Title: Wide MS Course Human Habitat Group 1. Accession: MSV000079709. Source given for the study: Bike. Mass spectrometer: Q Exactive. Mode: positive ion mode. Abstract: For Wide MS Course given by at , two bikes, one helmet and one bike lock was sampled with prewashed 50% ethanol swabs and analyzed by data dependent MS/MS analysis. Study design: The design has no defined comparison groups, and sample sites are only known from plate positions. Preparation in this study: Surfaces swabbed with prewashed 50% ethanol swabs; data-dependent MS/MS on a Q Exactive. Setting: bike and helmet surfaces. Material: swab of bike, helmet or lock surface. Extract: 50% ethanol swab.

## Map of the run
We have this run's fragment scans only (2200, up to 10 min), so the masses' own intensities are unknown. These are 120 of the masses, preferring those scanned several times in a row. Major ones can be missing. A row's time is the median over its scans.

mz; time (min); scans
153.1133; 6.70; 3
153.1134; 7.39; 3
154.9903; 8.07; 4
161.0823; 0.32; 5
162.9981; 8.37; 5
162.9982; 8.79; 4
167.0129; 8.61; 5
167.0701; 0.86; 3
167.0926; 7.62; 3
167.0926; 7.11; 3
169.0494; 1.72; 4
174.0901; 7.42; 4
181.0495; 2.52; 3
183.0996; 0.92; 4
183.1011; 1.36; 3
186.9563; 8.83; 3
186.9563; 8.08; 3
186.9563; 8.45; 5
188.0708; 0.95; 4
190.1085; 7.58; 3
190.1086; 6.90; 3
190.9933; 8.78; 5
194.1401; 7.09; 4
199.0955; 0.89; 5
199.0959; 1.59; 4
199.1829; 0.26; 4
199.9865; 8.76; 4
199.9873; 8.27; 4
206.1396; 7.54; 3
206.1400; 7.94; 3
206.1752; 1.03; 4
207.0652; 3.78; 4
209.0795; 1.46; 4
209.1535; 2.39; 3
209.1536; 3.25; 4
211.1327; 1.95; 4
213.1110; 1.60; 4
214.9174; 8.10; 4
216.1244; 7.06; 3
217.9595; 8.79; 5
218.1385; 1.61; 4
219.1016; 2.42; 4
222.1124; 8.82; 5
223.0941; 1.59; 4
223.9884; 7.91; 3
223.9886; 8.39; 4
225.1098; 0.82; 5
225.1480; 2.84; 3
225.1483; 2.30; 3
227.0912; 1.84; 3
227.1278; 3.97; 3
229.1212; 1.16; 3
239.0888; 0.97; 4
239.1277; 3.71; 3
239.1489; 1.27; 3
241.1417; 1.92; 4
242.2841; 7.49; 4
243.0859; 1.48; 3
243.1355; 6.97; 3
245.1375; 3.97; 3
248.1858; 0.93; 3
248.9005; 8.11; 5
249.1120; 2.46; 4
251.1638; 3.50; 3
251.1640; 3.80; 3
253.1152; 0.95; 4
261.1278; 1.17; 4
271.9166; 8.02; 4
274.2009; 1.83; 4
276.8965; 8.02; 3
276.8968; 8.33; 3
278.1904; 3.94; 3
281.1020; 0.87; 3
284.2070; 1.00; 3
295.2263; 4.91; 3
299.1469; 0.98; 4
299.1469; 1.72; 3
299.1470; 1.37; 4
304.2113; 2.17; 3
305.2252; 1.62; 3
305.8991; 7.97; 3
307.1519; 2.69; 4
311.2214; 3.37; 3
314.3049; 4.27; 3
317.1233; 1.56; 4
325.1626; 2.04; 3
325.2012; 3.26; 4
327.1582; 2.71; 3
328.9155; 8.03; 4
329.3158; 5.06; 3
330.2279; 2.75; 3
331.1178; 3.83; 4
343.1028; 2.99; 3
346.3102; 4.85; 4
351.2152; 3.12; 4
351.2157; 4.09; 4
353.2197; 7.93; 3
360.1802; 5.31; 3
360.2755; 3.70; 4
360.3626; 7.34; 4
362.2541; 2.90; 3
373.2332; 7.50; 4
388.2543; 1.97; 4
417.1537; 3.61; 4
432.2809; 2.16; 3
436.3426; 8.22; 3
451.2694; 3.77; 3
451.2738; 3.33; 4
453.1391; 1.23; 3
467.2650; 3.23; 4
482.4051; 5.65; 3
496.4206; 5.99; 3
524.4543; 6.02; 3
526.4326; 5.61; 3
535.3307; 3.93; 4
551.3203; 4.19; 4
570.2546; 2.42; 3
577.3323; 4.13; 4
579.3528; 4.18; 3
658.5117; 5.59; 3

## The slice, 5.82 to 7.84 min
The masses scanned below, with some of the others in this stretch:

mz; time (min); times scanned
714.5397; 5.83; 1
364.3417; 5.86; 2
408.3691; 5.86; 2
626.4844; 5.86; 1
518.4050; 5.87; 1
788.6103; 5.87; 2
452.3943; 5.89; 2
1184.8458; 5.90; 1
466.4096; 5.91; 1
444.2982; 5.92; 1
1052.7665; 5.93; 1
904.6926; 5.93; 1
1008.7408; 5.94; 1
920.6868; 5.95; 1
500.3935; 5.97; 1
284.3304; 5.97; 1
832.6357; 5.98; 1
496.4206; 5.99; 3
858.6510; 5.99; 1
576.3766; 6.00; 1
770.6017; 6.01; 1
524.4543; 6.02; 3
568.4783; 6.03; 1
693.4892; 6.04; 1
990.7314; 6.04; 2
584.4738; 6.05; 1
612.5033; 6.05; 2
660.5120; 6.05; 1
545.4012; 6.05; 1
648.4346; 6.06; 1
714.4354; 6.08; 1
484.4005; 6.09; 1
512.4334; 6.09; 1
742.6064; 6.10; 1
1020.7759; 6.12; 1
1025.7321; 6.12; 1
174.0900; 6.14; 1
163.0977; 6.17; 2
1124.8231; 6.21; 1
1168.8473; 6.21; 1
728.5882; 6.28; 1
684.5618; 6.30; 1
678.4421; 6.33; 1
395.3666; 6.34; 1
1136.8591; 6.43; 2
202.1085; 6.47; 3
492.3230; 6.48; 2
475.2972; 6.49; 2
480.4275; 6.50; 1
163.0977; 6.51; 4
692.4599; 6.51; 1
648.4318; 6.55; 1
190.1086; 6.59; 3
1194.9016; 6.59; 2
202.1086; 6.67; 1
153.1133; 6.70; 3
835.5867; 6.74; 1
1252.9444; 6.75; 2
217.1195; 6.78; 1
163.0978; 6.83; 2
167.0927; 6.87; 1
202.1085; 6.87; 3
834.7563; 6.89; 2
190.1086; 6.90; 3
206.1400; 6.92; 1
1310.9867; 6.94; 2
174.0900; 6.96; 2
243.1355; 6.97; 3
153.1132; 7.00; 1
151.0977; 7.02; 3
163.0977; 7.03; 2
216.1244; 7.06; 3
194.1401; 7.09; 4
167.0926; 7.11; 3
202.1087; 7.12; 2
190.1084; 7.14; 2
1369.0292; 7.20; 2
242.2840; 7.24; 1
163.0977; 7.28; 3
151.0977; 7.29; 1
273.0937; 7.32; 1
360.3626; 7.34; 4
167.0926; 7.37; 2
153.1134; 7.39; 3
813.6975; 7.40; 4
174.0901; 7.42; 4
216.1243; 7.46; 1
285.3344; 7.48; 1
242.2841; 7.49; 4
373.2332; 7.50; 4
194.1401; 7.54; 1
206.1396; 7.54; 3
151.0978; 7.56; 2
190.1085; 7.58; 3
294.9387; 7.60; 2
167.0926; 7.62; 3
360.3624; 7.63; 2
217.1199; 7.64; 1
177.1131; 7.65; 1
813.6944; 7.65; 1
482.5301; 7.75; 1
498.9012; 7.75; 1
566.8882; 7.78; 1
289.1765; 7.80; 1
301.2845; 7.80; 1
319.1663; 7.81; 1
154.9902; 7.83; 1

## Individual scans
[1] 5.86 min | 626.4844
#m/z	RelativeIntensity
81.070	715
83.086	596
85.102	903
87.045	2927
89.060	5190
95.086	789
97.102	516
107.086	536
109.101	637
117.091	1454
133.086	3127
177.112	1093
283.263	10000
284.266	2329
Ion formula probably C32H68NO10+. Confidence 0.62.
Structure candidates for C32H64O10 [M+NH4]+, most likely first: CCCCCCCCCCCCCCCC(=O)OCCOCCOCCOCCOCCOCCOCCOCCO, p=0.49 | other, p=0.51
Annotated peaks: 81.070 = C6H9+ | 83.086 = C6H11+ | 85.102 = C6H13+ | 87.045 = C4H7O2+ | 89.060 = C4H9O2+ | 95.086 = C7H11+ | 97.102 = C7H13+ | 107.086 = C8H11+ | 109.101 = C8H13+ | 117.091 = C6H13O2+ | 133.086 = C6H13O3+ | 177.112 = C8H17O4+ | 283.263 = C18H35O2+

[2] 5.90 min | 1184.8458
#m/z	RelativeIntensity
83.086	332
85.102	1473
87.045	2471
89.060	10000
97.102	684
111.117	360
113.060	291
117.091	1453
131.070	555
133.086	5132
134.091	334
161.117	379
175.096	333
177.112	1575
Ion C58H122NO22+, likely [M+NH4]+ of C58H118O22; structure open. Confidence 0.75.
Structure candidates for C58H118O22 [M+NH4]+, most likely first: CCCCCCCCCCCCCCCCOCCOCCOCCOCCOCCOCCOCCOCCOCCOCCOCCOCCOCCOCCOCCOCCOCCOCCOCCOCCOCCO, p=0.21 | other, p=0.79
Annotated peaks: 85.102 = C6H13+ | 87.045 = C4H7O2+ | 89.060 = C4H9O2+ | 97.102 = C7H13+ | 117.091 = C6H13O2+ | 131.070 = C6H11O3+ | 133.086 = C6H13O3+ | 177.112 = C8H17O4+

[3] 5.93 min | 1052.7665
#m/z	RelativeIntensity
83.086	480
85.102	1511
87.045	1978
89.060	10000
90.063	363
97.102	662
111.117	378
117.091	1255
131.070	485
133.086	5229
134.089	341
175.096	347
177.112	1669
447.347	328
Tentatively CCCCCCCCCCCCCCCCOCCOCCOCCOCCOCCOCCOCCOCCOCCOCCOCCOCCOCCOCCOCCOCCOCCOCCO or a related isomer (C52H106O19, [M+NH4]+). Confidence 0.68. Class: Organooxygen compounds.
Annotated peaks: 83.086 = C6H11+ | 85.102 = C6H13+ | 87.045 = C4H7O2+ | 89.060 = C4H9O2+ | 97.102 = C7H13+ | 117.091 = C6H13O2+ | 131.070 = C6H11O3+ | 133.086 = C6H13O3+ | 177.112 = C8H17O4+

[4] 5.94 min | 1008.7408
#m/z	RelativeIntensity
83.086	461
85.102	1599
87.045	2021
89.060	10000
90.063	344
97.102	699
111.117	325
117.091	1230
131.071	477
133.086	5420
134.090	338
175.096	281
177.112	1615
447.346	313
Tentatively CCCCCCCCCCCCCCCCOCCOCCOCCOCCOCCOCCOCCOCCOCCOCCOCCOCCOCCOCCOCCOCCOCCO or a related isomer (C50H102O18, [M+NH4]+). Confidence 0.56.
Annotated peaks: 83.086 = C6H11+ | 85.102 = C6H13+ | 87.045 = C4H7O2+ | 89.060 = C4H9O2+ | 97.102 = C7H13+ | 117.091 = C6H13O2+ | 131.071 = C6H11O3+ | 133.086 = C6H13O3+ | 177.112 = C8H17O4+

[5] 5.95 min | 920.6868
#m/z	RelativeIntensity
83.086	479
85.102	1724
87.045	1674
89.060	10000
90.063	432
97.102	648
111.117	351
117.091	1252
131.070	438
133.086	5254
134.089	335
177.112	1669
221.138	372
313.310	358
Tentatively CCCCCCCCCCCCCCCCOCCOCCOCCOCCOCCOCCOCCOCCOCCOCCOCCOCCOCCOCCOCCO or a related isomer (C46H94O16, [M+NH4]+). Confidence 0.51. Class: Organooxygen compounds.
Structure candidates for C46H94O16 [M+NH4]+, most likely first: CCCCCCCCCCCCCCCCOCCOCCOCCOCCOCCOCCOCCOCCOCCOCCOCCOCCOCCOCCOCCO, p=0.37 | other, p=0.63
Annotated peaks: 83.086 = C6H11+ | 85.102 = C6H13+ | 87.045 = C4H7O2+ | 89.060 = C4H9O2+ | 97.102 = C7H13+ | 117.091 = C6H13O2+ | 131.070 = C6H11O3+ | 133.086 = C6H13O3+ | 177.112 = C8H17O4+

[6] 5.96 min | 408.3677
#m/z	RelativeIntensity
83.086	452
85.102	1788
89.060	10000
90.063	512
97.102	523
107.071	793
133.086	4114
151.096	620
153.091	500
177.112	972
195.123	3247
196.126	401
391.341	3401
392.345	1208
Tentatively 2-[2-[2-(2-tetradecoxyethoxy)ethoxy]ethoxy]ethanol, CCCCCCCCCCCCCCOCCOCCOCCOCCO or a related isomer (C22H46O5, [M+NH4]+). Confidence 0.69. Class: Organooxygen compounds.
Annotated peaks: 83.086 = C6H11+ | 85.102 = C6H13+ | 97.102 = C7H13+ | 107.071 = C4H11O3+ | 151.096 = C6H15O4+ | 153.091 = C9H13O2+ | 195.123 = C8H19O5+ | 391.341 = C22H47O5+ (loss of NH3)

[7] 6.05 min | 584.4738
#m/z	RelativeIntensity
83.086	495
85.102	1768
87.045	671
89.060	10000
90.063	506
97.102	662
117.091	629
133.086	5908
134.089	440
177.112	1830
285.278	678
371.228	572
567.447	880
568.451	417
Composition C30H66NO9+; not identified further. Confidence 1.00. Class: Organooxygen compounds.
Annotated peaks: 83.086 = C6H11+ | 85.102 = C6H13+ | 87.045 = C4H7O2+ | 89.060 = C4H9O2+ | 97.102 = C7H13+ | 117.091 = C6H13O2+ | 133.086 = C6H13O3+ | 177.112 = C8H17O4+ | 285.278 = C18H37O2+ | 371.228 = C16H35O9+ | 567.447 = C30H63O9+ (loss of NH3)

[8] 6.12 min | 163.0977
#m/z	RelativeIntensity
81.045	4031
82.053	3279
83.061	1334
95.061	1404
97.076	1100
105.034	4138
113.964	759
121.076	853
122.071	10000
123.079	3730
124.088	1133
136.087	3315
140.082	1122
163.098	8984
Composition C8H11N4+; not identified further. Confidence 1.00.
Annotated peaks: 81.045 = C4H5N2+ (loss of C4H6N2) | 83.061 = C4H7N2+ (loss of C4H4N2) | 95.061 = C5H7N2+ (loss of C3H4N2) | 97.076 = C5H9N2+ (loss of C3H2N2) | 121.076 = C7H9N2+ (loss of CH2N2) | 122.071 = C6H8N3+ (loss of C2H3N) | 124.088 = C6H10N3+ (loss of C2HN) | 136.087 = C7H10N3+ (loss of HCN) | 163.098 = C8H11N4+ precursor

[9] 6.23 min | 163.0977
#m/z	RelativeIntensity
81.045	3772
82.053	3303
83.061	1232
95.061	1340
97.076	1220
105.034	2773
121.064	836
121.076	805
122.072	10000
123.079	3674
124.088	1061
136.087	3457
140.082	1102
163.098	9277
Composition C8H11N4+; not identified further. Confidence 1.00.
Annotated peaks: 81.045 = C4H5N2+ (loss of C4H6N2) | 83.061 = C4H7N2+ (loss of C4H4N2) | 95.061 = C5H7N2+ (loss of C3H4N2) | 97.076 = C5H9N2+ (loss of C3H2N2) | 121.076 = C7H9N2+ (loss of CH2N2) | 122.072 = C6H8N3+ (loss of C2H3N) | 124.088 = C6H10N3+ (loss of C2HN) | 136.087 = C7H10N3+ (loss of HCN) | 163.098 = C8H11N4+ precursor

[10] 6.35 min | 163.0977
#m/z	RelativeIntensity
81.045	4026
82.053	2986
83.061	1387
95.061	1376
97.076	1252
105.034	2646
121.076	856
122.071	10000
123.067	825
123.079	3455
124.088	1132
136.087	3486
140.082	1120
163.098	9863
Composition C8H11N4+; not identified further. Confidence 1.00.
Annotated peaks: 81.045 = C4H5N2+ (loss of C4H6N2) | 83.061 = C4H7N2+ (loss of C4H4N2) | 95.061 = C5H7N2+ (loss of C3H4N2) | 97.076 = C5H9N2+ (loss of C3H2N2) | 121.076 = C7H9N2+ (loss of CH2N2) | 122.071 = C6H8N3+ (loss of C2H3N) | 124.088 = C6H10N3+ (loss of C2HN) | 136.087 = C7H10N3+ (loss of HCN) | 163.098 = C8H11N4+ precursor

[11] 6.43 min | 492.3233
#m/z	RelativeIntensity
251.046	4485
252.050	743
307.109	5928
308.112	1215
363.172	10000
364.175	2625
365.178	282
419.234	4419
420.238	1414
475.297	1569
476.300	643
[M+NH4]+ of C28H43O4P; best candidate, uncertain: bis(2,4-ditert-butylphenyl) hydrogen phosphate, CC(C)(C)c1ccc(OP(=O)(O)Oc2ccc(C(C)(C)C)cc2C(C)(C)C)c(C(C)(C)C)c1. Confidence 0.64.
Structure candidates for C28H43O4P [M+NH4]+, most likely first: bis(2,4-ditert-butylphenyl) hydrogen phosphate, CC(C)(C)c1ccc(OP(=O)(O)Oc2ccc(C(C)(C)C)cc2C(C)(C)C)c(C(C)(C)C)c1, p=0.64 | bis(2,6-ditert-butylphenyl) hydrogen phosphate, CC(C)(C)c1cccc(C(C)(C)C)c1OP(=O)(O)Oc1c(C(C)(C)C)cccc1C(C)(C)C, p=0.04 | bis(3,5-ditert-butylphenyl) hydrogen phosphate, CC(C)(C)c1cc(OP(=O)(O)Oc2cc(C(C)(C)C)cc(C(C)(C)C)c2)cc(C(C)(C)C)c1, p=0.03 | other, p=0.29
Annotated peaks: 251.046 = C12H12O4P+ | 307.109 = C16H20O4P+ | 363.172 = C20H28O4P+ | 419.234 = C24H36O4P+ (loss of C4H11N) | 475.297 = C28H44O4P+ (loss of NH3)

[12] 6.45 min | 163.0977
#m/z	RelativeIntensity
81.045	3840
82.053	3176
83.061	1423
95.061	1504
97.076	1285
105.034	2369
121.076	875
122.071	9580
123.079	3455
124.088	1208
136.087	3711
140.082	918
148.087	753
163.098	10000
Composition C8H11N4+; not identified further. Confidence 1.00.
Annotated peaks: 81.045 = C4H5N2+ (loss of C4H6N2) | 83.061 = C4H7N2+ (loss of C4H4N2) | 95.061 = C5H7N2+ (loss of C3H4N2) | 97.076 = C5H9N2+ (loss of C3H2N2) | 121.076 = C7H9N2+ (loss of CH2N2) | 122.071 = C6H8N3+ (loss of C2H3N) | 124.088 = C6H10N3+ (loss of C2HN) | 136.087 = C7H10N3+ (loss of HCN) | 163.098 = C8H11N4+ precursor

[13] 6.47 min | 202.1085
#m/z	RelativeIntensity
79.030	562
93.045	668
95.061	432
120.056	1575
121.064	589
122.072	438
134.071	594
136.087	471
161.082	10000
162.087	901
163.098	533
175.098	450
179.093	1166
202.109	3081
Composition C10H12N5+; not identified further. Confidence 0.99.
Annotated peaks: 79.030 = C4H3N2+ | 93.045 = C5H5N2+ | 95.061 = C5H7N2+ | 120.056 = C6H6N3+ (loss of C4H6N2) | 122.072 = C6H8N3+ (loss of C4H4N2) | 134.071 = C7H8N3+ (loss of C3H4N2) | 136.087 = C7H10N3+ (loss of C3H2N2) | 161.082 = C8H9N4+ (loss of C2H3N) | 163.098 = C8H11N4+ (loss of C2HN) | 175.098 = C9H11N4+ (loss of HCN) | 202.109 = C10H12N5+ precursor

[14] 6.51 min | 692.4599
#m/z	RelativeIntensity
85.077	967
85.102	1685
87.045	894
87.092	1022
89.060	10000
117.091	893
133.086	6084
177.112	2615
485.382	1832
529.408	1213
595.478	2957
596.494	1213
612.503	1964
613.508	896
Ion formula probably C35H66NO12+. This spectrum alone may not be enough to confirm it. Confidence 0.64.
Structure candidates for C35H62O12 [M+NH4]+, most likely first: CCCCCCCCc1ccc(OCCOCCOCCOCCOCCOCCOCCOCCOCCOCCC(=O)O)cc1, p=0.10 | CCCCCCCCc1ccc(OCCOCCOCCOCCOCCOCCOCCOCCOCCOCC(=O)OC)cc1, p=0.03 | other, p=0.87
Annotated peaks: 85.102 = C6H13+ | 87.045 = C4H7O2+ | 89.060 = C4H9O2+ | 117.091 = C6H13O2+ | 133.086 = C6H13O3+ | 177.112 = C8H17O4+ | 485.382 = C28H53O6+ | 529.408 = C30H57O7+

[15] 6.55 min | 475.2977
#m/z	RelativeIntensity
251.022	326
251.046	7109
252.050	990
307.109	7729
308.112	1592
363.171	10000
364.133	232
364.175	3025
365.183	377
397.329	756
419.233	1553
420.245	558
Elutes with scan 11, and together they fit one molecule, C28H43O4P, as [M+NH4]+ there and [M+H]+ here. So this ion is probably C28H44O4P+.
Annotated peaks: 251.046 = C12H12O4P+ | 307.109 = C16H20O4P+ | 363.171 = C20H28O4P+ | 419.233 = C24H36O4P+ (loss of C4H8)

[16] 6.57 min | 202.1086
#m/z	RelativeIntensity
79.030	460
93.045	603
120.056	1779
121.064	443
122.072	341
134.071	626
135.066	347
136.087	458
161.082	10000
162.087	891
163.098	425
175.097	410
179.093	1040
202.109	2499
Composition C10H12N5+; not identified further. Confidence 0.99.
Annotated peaks: 79.030 = C4H3N2+ | 93.045 = C5H5N2+ | 120.056 = C6H6N3+ (loss of C4H6N2) | 134.071 = C7H8N3+ (loss of C3H4N2) | 136.087 = C7H10N3+ (loss of C3H2N2) | 161.082 = C8H9N4+ (loss of C2H3N) | 163.098 = C8H11N4+ (loss of C2HN) | 175.097 = C9H11N4+ (loss of HCN) | 202.109 = C10H12N5+ precursor

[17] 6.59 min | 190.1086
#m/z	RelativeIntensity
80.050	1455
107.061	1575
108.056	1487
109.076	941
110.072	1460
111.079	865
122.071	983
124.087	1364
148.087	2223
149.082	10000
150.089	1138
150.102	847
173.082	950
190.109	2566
Composition C9H12N5+; not identified further. Confidence 0.97.
Annotated peaks: 80.050 = C5H6N+ | 107.061 = C6H7N2+ (loss of C3H5N3) | 108.056 = C5H6N3+ (loss of C4H6N2) | 109.076 = C6H9N2+ (loss of C3H3N3) | 110.072 = C5H8N3+ (loss of C4H4N2) | 122.071 = C6H8N3+ (loss of C3H4N2) | 124.087 = C6H10N3+ (loss of C3H2N2) | 148.087 = C8H10N3+ (loss of CH2N2) | 149.082 = C7H9N4+ (loss of C2H3N) | 150.102 = C8H12N3+ (loss of CN2) | 173.082 = C9H9N4+ (loss of NH3) | 190.109 = C9H12N5+ precursor

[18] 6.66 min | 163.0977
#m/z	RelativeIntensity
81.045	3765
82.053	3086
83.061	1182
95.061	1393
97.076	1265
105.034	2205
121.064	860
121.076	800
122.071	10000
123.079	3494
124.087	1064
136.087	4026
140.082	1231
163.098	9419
Composition C8H11N4+; not identified further. Confidence 1.00.
Annotated peaks: 81.045 = C4H5N2+ (loss of C4H6N2) | 83.061 = C4H7N2+ (loss of C4H4N2) | 95.061 = C5H7N2+ (loss of C3H4N2) | 97.076 = C5H9N2+ (loss of C3H2N2) | 121.076 = C7H9N2+ (loss of CH2N2) | 122.071 = C6H8N3+ (loss of C2H3N) | 124.087 = C6H10N3+ (loss of C2HN) | 136.087 = C7H10N3+ (loss of HCN) | 163.098 = C8H11N4+ precursor

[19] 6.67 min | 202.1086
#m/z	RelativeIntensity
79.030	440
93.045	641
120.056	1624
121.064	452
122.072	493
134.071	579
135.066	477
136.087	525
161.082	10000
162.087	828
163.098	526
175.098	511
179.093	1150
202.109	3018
Composition C10H12N5+; not identified further. Confidence 0.99.
Annotated peaks: 79.030 = C4H3N2+ | 93.045 = C5H5N2+ | 120.056 = C6H6N3+ (loss of C4H6N2) | 122.072 = C6H8N3+ (loss of C4H4N2) | 134.071 = C7H8N3+ (loss of C3H4N2) | 136.087 = C7H10N3+ (loss of C3H2N2) | 161.082 = C8H9N4+ (loss of C2H3N) | 163.098 = C8H11N4+ (loss of C2HN) | 175.098 = C9H11N4+ (loss of HCN) | 202.109 = C10H12N5+ precursor

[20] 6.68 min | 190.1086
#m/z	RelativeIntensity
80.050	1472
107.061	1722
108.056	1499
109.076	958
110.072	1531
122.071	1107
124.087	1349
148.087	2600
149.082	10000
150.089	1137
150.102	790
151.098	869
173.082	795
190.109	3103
Composition C9H12N5+; not identified further. Confidence 0.97.
Annotated peaks: 80.050 = C5H6N+ | 107.061 = C6H7N2+ (loss of C3H5N3) | 108.056 = C5H6N3+ (loss of C4H6N2) | 109.076 = C6H9N2+ (loss of C3H3N3) | 110.072 = C5H8N3+ (loss of C4H4N2) | 122.071 = C6H8N3+ (loss of C3H4N2) | 124.087 = C6H10N3+ (loss of C3H2N2) | 148.087 = C8H10N3+ (loss of CH2N2) | 149.082 = C7H9N4+ (loss of C2H3N) | 150.102 = C8H12N3+ (loss of CN2) | 151.098 = C7H11N4+ (loss of C2HN) | 173.082 = C9H9N4+ (loss of NH3) | 190.109 = C9H12N5+ precursor

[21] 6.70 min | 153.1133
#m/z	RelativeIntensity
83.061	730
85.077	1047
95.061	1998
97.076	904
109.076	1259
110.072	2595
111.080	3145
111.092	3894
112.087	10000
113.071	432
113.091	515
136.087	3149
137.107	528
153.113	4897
Composition C7H13N4+; not identified further. Confidence 1.00.
Annotated peaks: 83.061 = C4H7N2+ (loss of C3H6N2) | 85.077 = C4H9N2+ (loss of C3H4N2) | 95.061 = C5H7N2+ (loss of C2H6N2) | 97.076 = C5H9N2+ (loss of C2H4N2) | 109.076 = C6H9N2+ (loss of CH4N2) | 110.072 = C5H8N3+ (loss of C2H5N) | 111.092 = C6H11N2+ (loss of CH2N2) | 112.087 = C5H10N3+ (loss of C2H3N) | 136.087 = C7H10N3+ (loss of NH3) | 153.113 = C7H13N4+ precursor

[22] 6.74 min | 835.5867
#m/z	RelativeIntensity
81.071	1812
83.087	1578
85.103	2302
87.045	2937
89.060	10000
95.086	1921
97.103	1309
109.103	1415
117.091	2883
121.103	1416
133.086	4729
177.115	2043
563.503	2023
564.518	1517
Low-mass fragments fit 133.086 C6H13O3+, 117.091 C6H13O2+, 95.086 C7H11+, 89.060 C4H9O2+. No formula scored well. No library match.

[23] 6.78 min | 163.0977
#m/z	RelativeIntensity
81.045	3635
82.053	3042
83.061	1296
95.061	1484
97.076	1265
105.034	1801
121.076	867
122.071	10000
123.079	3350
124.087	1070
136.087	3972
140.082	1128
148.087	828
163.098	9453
Composition C8H11N4+; not identified further. Confidence 1.00.
Annotated peaks: 81.045 = C4H5N2+ (loss of C4H6N2) | 83.061 = C4H7N2+ (loss of C4H4N2) | 95.061 = C5H7N2+ (loss of C3H4N2) | 97.076 = C5H9N2+ (loss of C3H2N2) | 121.076 = C7H9N2+ (loss of CH2N2) | 122.071 = C6H8N3+ (loss of C2H3N) | 124.087 = C6H10N3+ (loss of C2HN) | 136.087 = C7H10N3+ (loss of HCN) | 163.098 = C8H11N4+ precursor

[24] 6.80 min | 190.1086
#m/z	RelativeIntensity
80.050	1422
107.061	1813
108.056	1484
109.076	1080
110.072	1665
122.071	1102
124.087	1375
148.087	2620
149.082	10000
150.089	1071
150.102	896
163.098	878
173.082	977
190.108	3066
Composition C9H12N5+; not identified further. Confidence 0.97.
Annotated peaks: 80.050 = C5H6N+ | 107.061 = C6H7N2+ (loss of C3H5N3) | 108.056 = C5H6N3+ (loss of C4H6N2) | 109.076 = C6H9N2+ (loss of C3H3N3) | 110.072 = C5H8N3+ (loss of C4H4N2) | 122.071 = C6H8N3+ (loss of C3H4N2) | 124.087 = C6H10N3+ (loss of C3H2N2) | 148.087 = C8H10N3+ (loss of CH2N2) | 149.082 = C7H9N4+ (loss of C2H3N) | 150.102 = C8H12N3+ (loss of CN2) | 163.098 = C8H11N4+ (loss of HCN) | 173.082 = C9H9N4+ (loss of NH3) | 190.108 = C9H12N5+ precursor

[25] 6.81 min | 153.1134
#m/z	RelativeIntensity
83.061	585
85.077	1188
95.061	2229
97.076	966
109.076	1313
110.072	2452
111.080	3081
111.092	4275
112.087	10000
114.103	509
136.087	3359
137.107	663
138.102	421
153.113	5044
Composition C7H13N4+; not identified further. Confidence 1.00.
Annotated peaks: 83.061 = C4H7N2+ (loss of C3H6N2) | 85.077 = C4H9N2+ (loss of C3H4N2) | 95.061 = C5H7N2+ (loss of C2H6N2) | 97.076 = C5H9N2+ (loss of C2H4N2) | 109.076 = C6H9N2+ (loss of CH4N2) | 110.072 = C5H8N3+ (loss of C2H5N) | 111.092 = C6H11N2+ (loss of CH2N2) | 112.087 = C5H10N3+ (loss of C2H3N) | 114.103 = C5H12N3+ (loss of C2HN) | 136.087 = C7H10N3+ (loss of NH3) | 153.113 = C7H13N4+ precursor

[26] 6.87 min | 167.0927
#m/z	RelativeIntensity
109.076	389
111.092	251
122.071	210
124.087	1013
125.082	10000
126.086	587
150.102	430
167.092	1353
Composition C7H11N4O+; not identified further. Confidence 0.98. Class: Organonitrogen compounds.
Annotated peaks: 124.087 = C6H10N3+ (loss of HNCO) | 125.082 = C5H9N4+ (loss of C2H2O) | 167.092 = C7H11N4O+ precursor

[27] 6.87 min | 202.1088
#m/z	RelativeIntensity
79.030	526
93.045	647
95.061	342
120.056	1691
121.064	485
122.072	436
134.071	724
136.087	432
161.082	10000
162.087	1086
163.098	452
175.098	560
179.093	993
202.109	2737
Composition C10H12N5+; not identified further. Confidence 0.99.
Annotated peaks: 79.030 = C4H3N2+ | 93.045 = C5H5N2+ | 120.056 = C6H6N3+ (loss of C4H6N2) | 122.072 = C6H8N3+ (loss of C4H4N2) | 134.071 = C7H8N3+ (loss of C3H4N2) | 136.087 = C7H10N3+ (loss of C3H2N2) | 161.082 = C8H9N4+ (loss of C2H3N) | 163.098 = C8H11N4+ (loss of C2HN) | 175.098 = C9H11N4+ (loss of HCN) | 202.109 = C10H12N5+ precursor

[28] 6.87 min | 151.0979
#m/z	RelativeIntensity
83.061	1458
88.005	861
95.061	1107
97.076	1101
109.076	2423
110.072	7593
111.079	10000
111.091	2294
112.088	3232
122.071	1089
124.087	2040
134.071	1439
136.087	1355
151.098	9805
Composition C7H11N4+; not identified further. Confidence 0.99.
Annotated peaks: 83.061 = C4H7N2+ (loss of C3H4N2) | 95.061 = C5H7N2+ (loss of C2H4N2) | 97.076 = C5H9N2+ (loss of C2H2N2) | 109.076 = C6H9N2+ (loss of CH2N2) | 110.072 = C5H8N3+ (loss of C2H3N) | 111.091 = C6H11N2+ (loss of CN2) | 112.088 = C5H10N3+ (loss of C2HN) | 122.071 = C6H8N3+ (loss of CH3N) | 124.087 = C6H10N3+ (loss of HCN) | 134.071 = C7H8N3+ (loss of NH3) | 151.098 = C7H11N4+ precursor

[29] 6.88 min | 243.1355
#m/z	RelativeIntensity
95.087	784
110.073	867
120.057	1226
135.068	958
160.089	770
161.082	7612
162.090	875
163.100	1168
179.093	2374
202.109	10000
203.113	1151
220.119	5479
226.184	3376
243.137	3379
Composition C12H15N6+; not identified further. Another ion of the same compound would help confirm this. Confidence 0.97.
Annotated peaks: 161.082 = C8H9N4+ (loss of C4H6N2) | 202.109 = C10H12N5+ (loss of C2H3N) | 243.137 = C12H15N6+ precursor

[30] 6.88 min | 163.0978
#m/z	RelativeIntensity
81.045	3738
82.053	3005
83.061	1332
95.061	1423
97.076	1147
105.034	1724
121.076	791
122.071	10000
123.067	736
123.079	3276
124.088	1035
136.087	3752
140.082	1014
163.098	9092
Composition C8H11N4+; not identified further. Confidence 1.00.
Annotated peaks: 81.045 = C4H5N2+ (loss of C4H6N2) | 83.061 = C4H7N2+ (loss of C4H4N2) | 95.061 = C5H7N2+ (loss of C3H4N2) | 97.076 = C5H9N2+ (loss of C3H2N2) | 121.076 = C7H9N2+ (loss of CH2N2) | 122.071 = C6H8N3+ (loss of C2H3N) | 124.088 = C6H10N3+ (loss of C2HN) | 136.087 = C7H10N3+ (loss of HCN) | 163.098 = C8H11N4+ precursor

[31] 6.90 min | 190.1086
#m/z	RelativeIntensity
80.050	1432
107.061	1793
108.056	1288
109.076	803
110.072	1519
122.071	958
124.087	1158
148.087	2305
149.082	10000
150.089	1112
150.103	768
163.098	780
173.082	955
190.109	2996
Composition C9H12N5+; not identified further. Confidence 0.97.
Annotated peaks: 80.050 = C5H6N+ | 107.061 = C6H7N2+ (loss of C3H5N3) | 108.056 = C5H6N3+ (loss of C4H6N2) | 109.076 = C6H9N2+ (loss of C3H3N3) | 110.072 = C5H8N3+ (loss of C4H4N2) | 122.071 = C6H8N3+ (loss of C3H4N2) | 124.087 = C6H10N3+ (loss of C3H2N2) | 148.087 = C8H10N3+ (loss of CH2N2) | 149.082 = C7H9N4+ (loss of C2H3N) | 150.103 = C8H12N3+ (loss of CN2) | 163.098 = C8H11N4+ (loss of HCN) | 173.082 = C9H9N4+ (loss of NH3) | 190.109 = C9H12N5+ precursor

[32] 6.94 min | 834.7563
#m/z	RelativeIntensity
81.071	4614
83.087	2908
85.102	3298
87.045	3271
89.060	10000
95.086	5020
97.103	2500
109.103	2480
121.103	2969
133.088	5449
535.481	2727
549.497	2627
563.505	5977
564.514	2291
Ion formula probably C52H100NO6+.
Annotated peaks: 81.071 = C6H9+ | 85.102 = C6H13+ | 87.045 = C4H7O2+ | 95.086 = C7H11+ | 563.505 = C36H67O4+

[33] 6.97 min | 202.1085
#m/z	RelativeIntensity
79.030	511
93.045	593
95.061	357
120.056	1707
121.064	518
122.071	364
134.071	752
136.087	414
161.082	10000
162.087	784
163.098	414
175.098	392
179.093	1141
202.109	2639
Composition C10H12N5+; not identified further. Confidence 0.99.
Annotated peaks: 79.030 = C4H3N2+ | 93.045 = C5H5N2+ | 120.056 = C6H6N3+ (loss of C4H6N2) | 134.071 = C7H8N3+ (loss of C3H4N2) | 136.087 = C7H10N3+ (loss of C3H2N2) | 161.082 = C8H9N4+ (loss of C2H3N) | 163.098 = C8H11N4+ (loss of C2HN) | 202.109 = C10H12N5+ precursor

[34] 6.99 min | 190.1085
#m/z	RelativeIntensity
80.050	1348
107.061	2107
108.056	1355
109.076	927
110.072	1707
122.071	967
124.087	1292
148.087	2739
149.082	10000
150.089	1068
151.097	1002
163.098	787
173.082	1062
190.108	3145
Composition C9H12N5+; not identified further. Confidence 0.97.
Annotated peaks: 80.050 = C5H6N+ | 107.061 = C6H7N2+ (loss of C3H5N3) | 108.056 = C5H6N3+ (loss of C4H6N2) | 109.076 = C6H9N2+ (loss of C3H3N3) | 110.072 = C5H8N3+ (loss of C4H4N2) | 122.071 = C6H8N3+ (loss of C3H4N2) | 124.087 = C6H10N3+ (loss of C3H2N2) | 148.087 = C8H10N3+ (loss of CH2N2) | 149.082 = C7H9N4+ (loss of C2H3N) | 151.097 = C7H11N4+ (loss of C2HN) | 163.098 = C8H11N4+ (loss of HCN) | 173.082 = C9H9N4+ (loss of NH3) | 190.108 = C9H12N5+ precursor

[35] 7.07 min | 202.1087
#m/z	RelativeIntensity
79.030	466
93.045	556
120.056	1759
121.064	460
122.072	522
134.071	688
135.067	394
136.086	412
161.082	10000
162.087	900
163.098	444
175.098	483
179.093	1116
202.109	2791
Composition C10H12N5+; not identified further. Confidence 0.99.
Annotated peaks: 79.030 = C4H3N2+ | 93.045 = C5H5N2+ | 120.056 = C6H6N3+ (loss of C4H6N2) | 122.072 = C6H8N3+ (loss of C4H4N2) | 134.071 = C7H8N3+ (loss of C3H4N2) | 136.086 = C7H10N3+ (loss of C3H2N2) | 161.082 = C8H9N4+ (loss of C2H3N) | 163.098 = C8H11N4+ (loss of C2HN) | 175.098 = C9H11N4+ (loss of HCN) | 202.109 = C10H12N5+ precursor

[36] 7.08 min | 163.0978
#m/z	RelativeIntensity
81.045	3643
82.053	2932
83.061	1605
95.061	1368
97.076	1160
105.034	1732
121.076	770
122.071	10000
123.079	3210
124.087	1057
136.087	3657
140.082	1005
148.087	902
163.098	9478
Composition C8H11N4+; not identified further. Confidence 1.00.
Annotated peaks: 81.045 = C4H5N2+ (loss of C4H6N2) | 83.061 = C4H7N2+ (loss of C4H4N2) | 95.061 = C5H7N2+ (loss of C3H4N2) | 97.076 = C5H9N2+ (loss of C3H2N2) | 121.076 = C7H9N2+ (loss of CH2N2) | 122.071 = C6H8N3+ (loss of C2H3N) | 124.087 = C6H10N3+ (loss of C2HN) | 136.087 = C7H10N3+ (loss of HCN) | 163.098 = C8H11N4+ precursor

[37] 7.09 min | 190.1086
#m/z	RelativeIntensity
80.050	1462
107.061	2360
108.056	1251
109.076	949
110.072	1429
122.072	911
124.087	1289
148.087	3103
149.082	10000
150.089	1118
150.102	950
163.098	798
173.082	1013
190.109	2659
Composition C9H12N5+; not identified further. Confidence 0.97.
Annotated peaks: 80.050 = C5H6N+ | 107.061 = C6H7N2+ (loss of C3H5N3) | 108.056 = C5H6N3+ (loss of C4H6N2) | 109.076 = C6H9N2+ (loss of C3H3N3) | 110.072 = C5H8N3+ (loss of C4H4N2) | 122.072 = C6H8N3+ (loss of C3H4N2) | 124.087 = C6H10N3+ (loss of C3H2N2) | 148.087 = C8H10N3+ (loss of CH2N2) | 149.082 = C7H9N4+ (loss of C2H3N) | 150.102 = C8H12N3+ (loss of CN2) | 163.098 = C8H11N4+ (loss of HCN) | 173.082 = C9H9N4+ (loss of NH3) | 190.109 = C9H12N5+ precursor

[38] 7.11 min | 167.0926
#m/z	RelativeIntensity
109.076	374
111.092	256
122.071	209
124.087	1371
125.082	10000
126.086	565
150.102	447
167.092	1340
Composition C7H11N4O+; not identified further. Confidence 0.98. Class: Organonitrogen compounds.
Annotated peaks: 124.087 = C6H10N3+ (loss of HNCO) | 125.082 = C5H9N4+ (loss of C2H2O) | 167.092 = C7H11N4O+ precursor

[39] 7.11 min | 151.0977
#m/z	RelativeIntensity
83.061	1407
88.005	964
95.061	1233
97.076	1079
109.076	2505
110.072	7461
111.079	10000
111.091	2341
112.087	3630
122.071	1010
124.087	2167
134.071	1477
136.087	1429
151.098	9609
Composition C7H11N4+; not identified further. Confidence 0.99.
Annotated peaks: 83.061 = C4H7N2+ (loss of C3H4N2) | 95.061 = C5H7N2+ (loss of C2H4N2) | 97.076 = C5H9N2+ (loss of C2H2N2) | 109.076 = C6H9N2+ (loss of CH2N2) | 110.072 = C5H8N3+ (loss of C2H3N) | 111.091 = C6H11N2+ (loss of CN2) | 112.087 = C5H10N3+ (loss of C2HN) | 122.071 = C6H8N3+ (loss of CH3N) | 124.087 = C6H10N3+ (loss of HCN) | 134.071 = C7H8N3+ (loss of NH3) | 151.098 = C7H11N4+ precursor

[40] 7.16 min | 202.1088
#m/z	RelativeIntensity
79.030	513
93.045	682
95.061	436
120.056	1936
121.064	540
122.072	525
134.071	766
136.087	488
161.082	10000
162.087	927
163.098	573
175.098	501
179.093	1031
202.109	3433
Composition C10H12N5+; not identified further. Confidence 0.99.
Annotated peaks: 79.030 = C4H3N2+ | 93.045 = C5H5N2+ | 95.061 = C5H7N2+ | 120.056 = C6H6N3+ (loss of C4H6N2) | 122.072 = C6H8N3+ (loss of C4H4N2) | 134.071 = C7H8N3+ (loss of C3H4N2) | 136.087 = C7H10N3+ (loss of C3H2N2) | 161.082 = C8H9N4+ (loss of C2H3N) | 163.098 = C8H11N4+ (loss of C2HN) | 175.098 = C9H11N4+ (loss of HCN) | 202.109 = C10H12N5+ precursor

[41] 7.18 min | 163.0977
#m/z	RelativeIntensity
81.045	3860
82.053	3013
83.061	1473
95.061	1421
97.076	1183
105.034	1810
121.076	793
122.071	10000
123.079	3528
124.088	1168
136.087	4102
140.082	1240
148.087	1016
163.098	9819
Composition C8H11N4+; not identified further. Confidence 1.00.
Annotated peaks: 81.045 = C4H5N2+ (loss of C4H6N2) | 83.061 = C4H7N2+ (loss of C4H4N2) | 95.061 = C5H7N2+ (loss of C3H4N2) | 97.076 = C5H9N2+ (loss of C3H2N2) | 121.076 = C7H9N2+ (loss of CH2N2) | 122.071 = C6H8N3+ (loss of C2H3N) | 124.088 = C6H10N3+ (loss of C2HN) | 136.087 = C7H10N3+ (loss of HCN) | 163.098 = C8H11N4+ precursor

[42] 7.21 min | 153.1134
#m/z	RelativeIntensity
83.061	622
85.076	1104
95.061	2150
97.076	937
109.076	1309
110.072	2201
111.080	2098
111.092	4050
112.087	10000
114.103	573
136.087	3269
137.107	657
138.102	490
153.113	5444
Composition C7H13N4+; not identified further. Confidence 1.00.
Annotated peaks: 83.061 = C4H7N2+ (loss of C3H6N2) | 85.076 = C4H9N2+ (loss of C3H4N2) | 95.061 = C5H7N2+ (loss of C2H6N2) | 97.076 = C5H9N2+ (loss of C2H4N2) | 109.076 = C6H9N2+ (loss of CH4N2) | 110.072 = C5H8N3+ (loss of C2H5N) | 111.092 = C6H11N2+ (loss of CH2N2) | 112.087 = C5H10N3+ (loss of C2H3N) | 114.103 = C5H12N3+ (loss of C2HN) | 136.087 = C7H10N3+ (loss of NH3) | 153.113 = C7H13N4+ precursor

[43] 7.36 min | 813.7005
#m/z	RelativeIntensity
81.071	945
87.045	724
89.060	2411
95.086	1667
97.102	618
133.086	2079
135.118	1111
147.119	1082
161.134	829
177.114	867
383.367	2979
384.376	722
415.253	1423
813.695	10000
Ion formula probably C52H93O6+. This scan alone may not settle the call. Confidence 0.63.
Annotated peaks: 95.086 = C7H11+ | 383.367 = C28H47+ | 384.376 = C28H48+• | 813.695 = C52H93O6+ precursor

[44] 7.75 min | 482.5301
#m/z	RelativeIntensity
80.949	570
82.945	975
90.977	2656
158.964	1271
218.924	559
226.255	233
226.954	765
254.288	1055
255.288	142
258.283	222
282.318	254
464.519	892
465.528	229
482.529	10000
Ion formula probably C32H68NO+. This scan alone may not settle the call.

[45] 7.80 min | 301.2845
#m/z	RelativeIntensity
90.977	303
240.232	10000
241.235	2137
Ion formula probably C17H37N2O2+. This spectrum alone may not be enough to confirm it. Confidence 0.66.
Structure candidates for C17H36N2O2 [M+H]+, most likely first: lauramidopropyl dimethylamine oxide, CCCCCCCCCCCC(=O)NCCC[N+](C)(C)[O-], p=0.18 | other, p=0.82
Annotated peaks: 240.232 = C15H30NO+ (loss of C2H7NO)

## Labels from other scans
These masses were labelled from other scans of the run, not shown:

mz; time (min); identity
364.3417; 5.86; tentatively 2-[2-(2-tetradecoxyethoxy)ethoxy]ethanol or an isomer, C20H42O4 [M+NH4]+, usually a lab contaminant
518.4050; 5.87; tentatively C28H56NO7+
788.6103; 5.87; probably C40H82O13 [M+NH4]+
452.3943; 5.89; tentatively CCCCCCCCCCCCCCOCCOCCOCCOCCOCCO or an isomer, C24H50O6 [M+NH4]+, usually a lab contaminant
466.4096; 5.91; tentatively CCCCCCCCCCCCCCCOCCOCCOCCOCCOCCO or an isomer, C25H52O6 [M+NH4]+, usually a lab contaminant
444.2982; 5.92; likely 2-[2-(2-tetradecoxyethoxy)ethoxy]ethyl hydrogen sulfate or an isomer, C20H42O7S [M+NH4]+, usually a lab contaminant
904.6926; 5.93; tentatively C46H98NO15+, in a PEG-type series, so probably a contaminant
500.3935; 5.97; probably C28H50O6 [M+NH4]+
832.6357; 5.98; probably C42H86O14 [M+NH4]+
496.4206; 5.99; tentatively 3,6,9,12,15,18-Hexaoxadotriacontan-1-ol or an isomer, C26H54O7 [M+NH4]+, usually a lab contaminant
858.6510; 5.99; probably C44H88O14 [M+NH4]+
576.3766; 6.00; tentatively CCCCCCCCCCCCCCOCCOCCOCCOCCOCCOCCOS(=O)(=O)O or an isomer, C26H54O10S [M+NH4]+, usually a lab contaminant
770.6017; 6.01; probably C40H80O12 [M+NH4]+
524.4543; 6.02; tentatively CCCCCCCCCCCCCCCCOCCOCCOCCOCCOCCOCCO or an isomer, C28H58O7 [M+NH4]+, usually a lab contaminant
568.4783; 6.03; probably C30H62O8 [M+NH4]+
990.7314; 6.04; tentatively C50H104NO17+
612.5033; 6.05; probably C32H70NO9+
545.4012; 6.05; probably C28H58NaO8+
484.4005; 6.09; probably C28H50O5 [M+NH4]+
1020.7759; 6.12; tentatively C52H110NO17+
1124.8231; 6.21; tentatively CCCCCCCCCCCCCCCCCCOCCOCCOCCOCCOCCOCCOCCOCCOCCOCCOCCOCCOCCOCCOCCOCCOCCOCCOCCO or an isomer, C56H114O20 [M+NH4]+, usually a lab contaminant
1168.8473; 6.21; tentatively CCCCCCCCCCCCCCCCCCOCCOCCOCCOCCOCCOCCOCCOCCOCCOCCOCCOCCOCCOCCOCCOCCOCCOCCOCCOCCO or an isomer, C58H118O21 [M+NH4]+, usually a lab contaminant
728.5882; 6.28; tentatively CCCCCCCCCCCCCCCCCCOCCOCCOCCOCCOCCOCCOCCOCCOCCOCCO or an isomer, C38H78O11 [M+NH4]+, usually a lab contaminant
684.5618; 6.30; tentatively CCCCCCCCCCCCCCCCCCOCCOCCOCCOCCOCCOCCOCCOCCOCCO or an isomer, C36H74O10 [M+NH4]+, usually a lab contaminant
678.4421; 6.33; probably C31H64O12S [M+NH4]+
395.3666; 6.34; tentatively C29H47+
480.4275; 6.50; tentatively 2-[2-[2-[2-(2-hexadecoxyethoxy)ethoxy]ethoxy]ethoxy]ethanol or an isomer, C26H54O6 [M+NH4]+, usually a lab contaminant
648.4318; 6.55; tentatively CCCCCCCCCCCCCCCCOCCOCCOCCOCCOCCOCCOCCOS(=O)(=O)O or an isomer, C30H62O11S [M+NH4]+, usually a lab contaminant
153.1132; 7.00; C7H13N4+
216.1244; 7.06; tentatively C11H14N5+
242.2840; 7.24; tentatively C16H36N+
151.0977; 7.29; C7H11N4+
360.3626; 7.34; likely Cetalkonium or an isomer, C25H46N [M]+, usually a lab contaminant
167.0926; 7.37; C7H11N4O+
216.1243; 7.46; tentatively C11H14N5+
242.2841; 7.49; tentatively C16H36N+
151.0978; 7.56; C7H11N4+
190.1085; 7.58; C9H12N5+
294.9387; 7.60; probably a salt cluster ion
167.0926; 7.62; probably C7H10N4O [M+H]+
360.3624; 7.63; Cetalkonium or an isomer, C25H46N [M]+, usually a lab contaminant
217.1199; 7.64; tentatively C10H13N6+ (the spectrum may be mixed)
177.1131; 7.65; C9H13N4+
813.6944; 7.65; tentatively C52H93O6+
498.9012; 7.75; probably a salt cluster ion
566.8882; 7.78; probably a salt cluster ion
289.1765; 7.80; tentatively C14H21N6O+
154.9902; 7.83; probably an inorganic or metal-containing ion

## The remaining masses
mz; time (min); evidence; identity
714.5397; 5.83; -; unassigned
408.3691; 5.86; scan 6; tentatively 2-[2-[2-(2-tetradecoxyethoxy)ethoxy]ethoxy]ethanol or an isomer, C22H46O5 [M+NH4]+, usually a lab contaminant
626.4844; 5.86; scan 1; tentatively C32H68NO10+
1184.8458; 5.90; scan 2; probably C58H118O22 [M+NH4]+
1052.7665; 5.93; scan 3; tentatively CCCCCCCCCCCCCCCCOCCOCCOCCOCCOCCOCCOCCOCCOCCOCCOCCOCCOCCOCCOCCOCCOCCOCCO or an isomer, C52H106O19 [M+NH4]+, usually a lab contaminant
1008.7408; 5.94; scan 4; tentatively CCCCCCCCCCCCCCCCOCCOCCOCCOCCOCCOCCOCCOCCOCCOCCOCCOCCOCCOCCOCCOCCOCCO or an isomer, C50H102O18 [M+NH4]+, usually a lab contaminant
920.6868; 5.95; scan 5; tentatively CCCCCCCCCCCCCCCCOCCOCCOCCOCCOCCOCCOCCOCCOCCOCCOCCOCCOCCOCCOCCO or an isomer, C46H94O16 [M+NH4]+, usually a lab contaminant
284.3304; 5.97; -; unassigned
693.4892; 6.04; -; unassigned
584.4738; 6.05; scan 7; C30H66NO9+, in a PEG-type series, so probably a contaminant
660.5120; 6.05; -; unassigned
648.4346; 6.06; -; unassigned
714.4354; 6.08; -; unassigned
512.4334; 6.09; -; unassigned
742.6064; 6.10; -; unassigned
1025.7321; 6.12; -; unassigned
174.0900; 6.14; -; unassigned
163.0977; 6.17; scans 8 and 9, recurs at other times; C8H11N4+ (perhaps background, or a peak's tail)
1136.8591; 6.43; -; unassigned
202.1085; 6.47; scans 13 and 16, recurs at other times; C10H12N5+ (perhaps background, or a peak's tail)
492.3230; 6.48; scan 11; tentatively bis(2,4-ditert-butylphenyl) hydrogen phosphate, C28H43O4P [M+NH4]+, usually a lab contaminant
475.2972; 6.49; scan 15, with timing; probably [M+H]+ of the molecule that gives 492.3230 (C28H43O4P), usually a lab contaminant
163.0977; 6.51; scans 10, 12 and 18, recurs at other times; C8H11N4+ (perhaps background, or a peak's tail)
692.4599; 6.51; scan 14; tentatively C35H66NO12+
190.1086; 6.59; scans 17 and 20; C9H12N5+
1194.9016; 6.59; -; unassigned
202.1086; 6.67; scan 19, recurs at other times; C10H12N5+ (perhaps background, or a peak's tail)
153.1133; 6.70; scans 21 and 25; C7H13N4+
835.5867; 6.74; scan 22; unassigned
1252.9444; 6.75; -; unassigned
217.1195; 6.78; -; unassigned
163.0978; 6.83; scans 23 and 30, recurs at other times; C8H11N4+ (perhaps background, or a peak's tail)
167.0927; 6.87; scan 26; C7H11N4O+
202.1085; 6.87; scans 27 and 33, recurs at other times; C10H12N5+ (perhaps background, or a peak's tail)
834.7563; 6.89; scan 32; tentatively C52H100NO6+
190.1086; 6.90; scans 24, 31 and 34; C9H12N5+
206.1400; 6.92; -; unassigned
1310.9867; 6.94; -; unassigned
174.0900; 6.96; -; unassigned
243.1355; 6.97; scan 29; probably C12H15N6+
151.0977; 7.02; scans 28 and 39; C7H11N4+
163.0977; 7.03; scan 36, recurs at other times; C8H11N4+ (perhaps background, or a peak's tail)
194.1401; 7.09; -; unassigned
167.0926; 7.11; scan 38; C7H11N4O+
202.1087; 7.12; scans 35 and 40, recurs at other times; C10H12N5+ (perhaps background, or a peak's tail)
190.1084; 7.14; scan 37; C9H12N5+
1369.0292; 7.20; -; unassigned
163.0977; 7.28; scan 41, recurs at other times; C8H11N4+ (perhaps background, or a peak's tail)
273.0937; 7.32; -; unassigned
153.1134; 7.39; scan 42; C7H13N4+
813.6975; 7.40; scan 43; tentatively C52H93O6+
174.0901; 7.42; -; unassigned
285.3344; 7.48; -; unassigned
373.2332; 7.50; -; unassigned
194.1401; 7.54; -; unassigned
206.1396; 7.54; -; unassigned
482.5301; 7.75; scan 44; tentatively C32H68NO+
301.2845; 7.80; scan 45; tentatively C17H37N2O2+
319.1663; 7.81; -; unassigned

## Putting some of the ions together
- At 6.48 min, 2 masses probably come from one molecule, tentatively bis(2,4-ditert-butylphenyl) hydrogen phosphate (C28H43O4P), usually a lab contaminant: 492.3230 [M+NH4]+ and 475.2972 [M+H]+.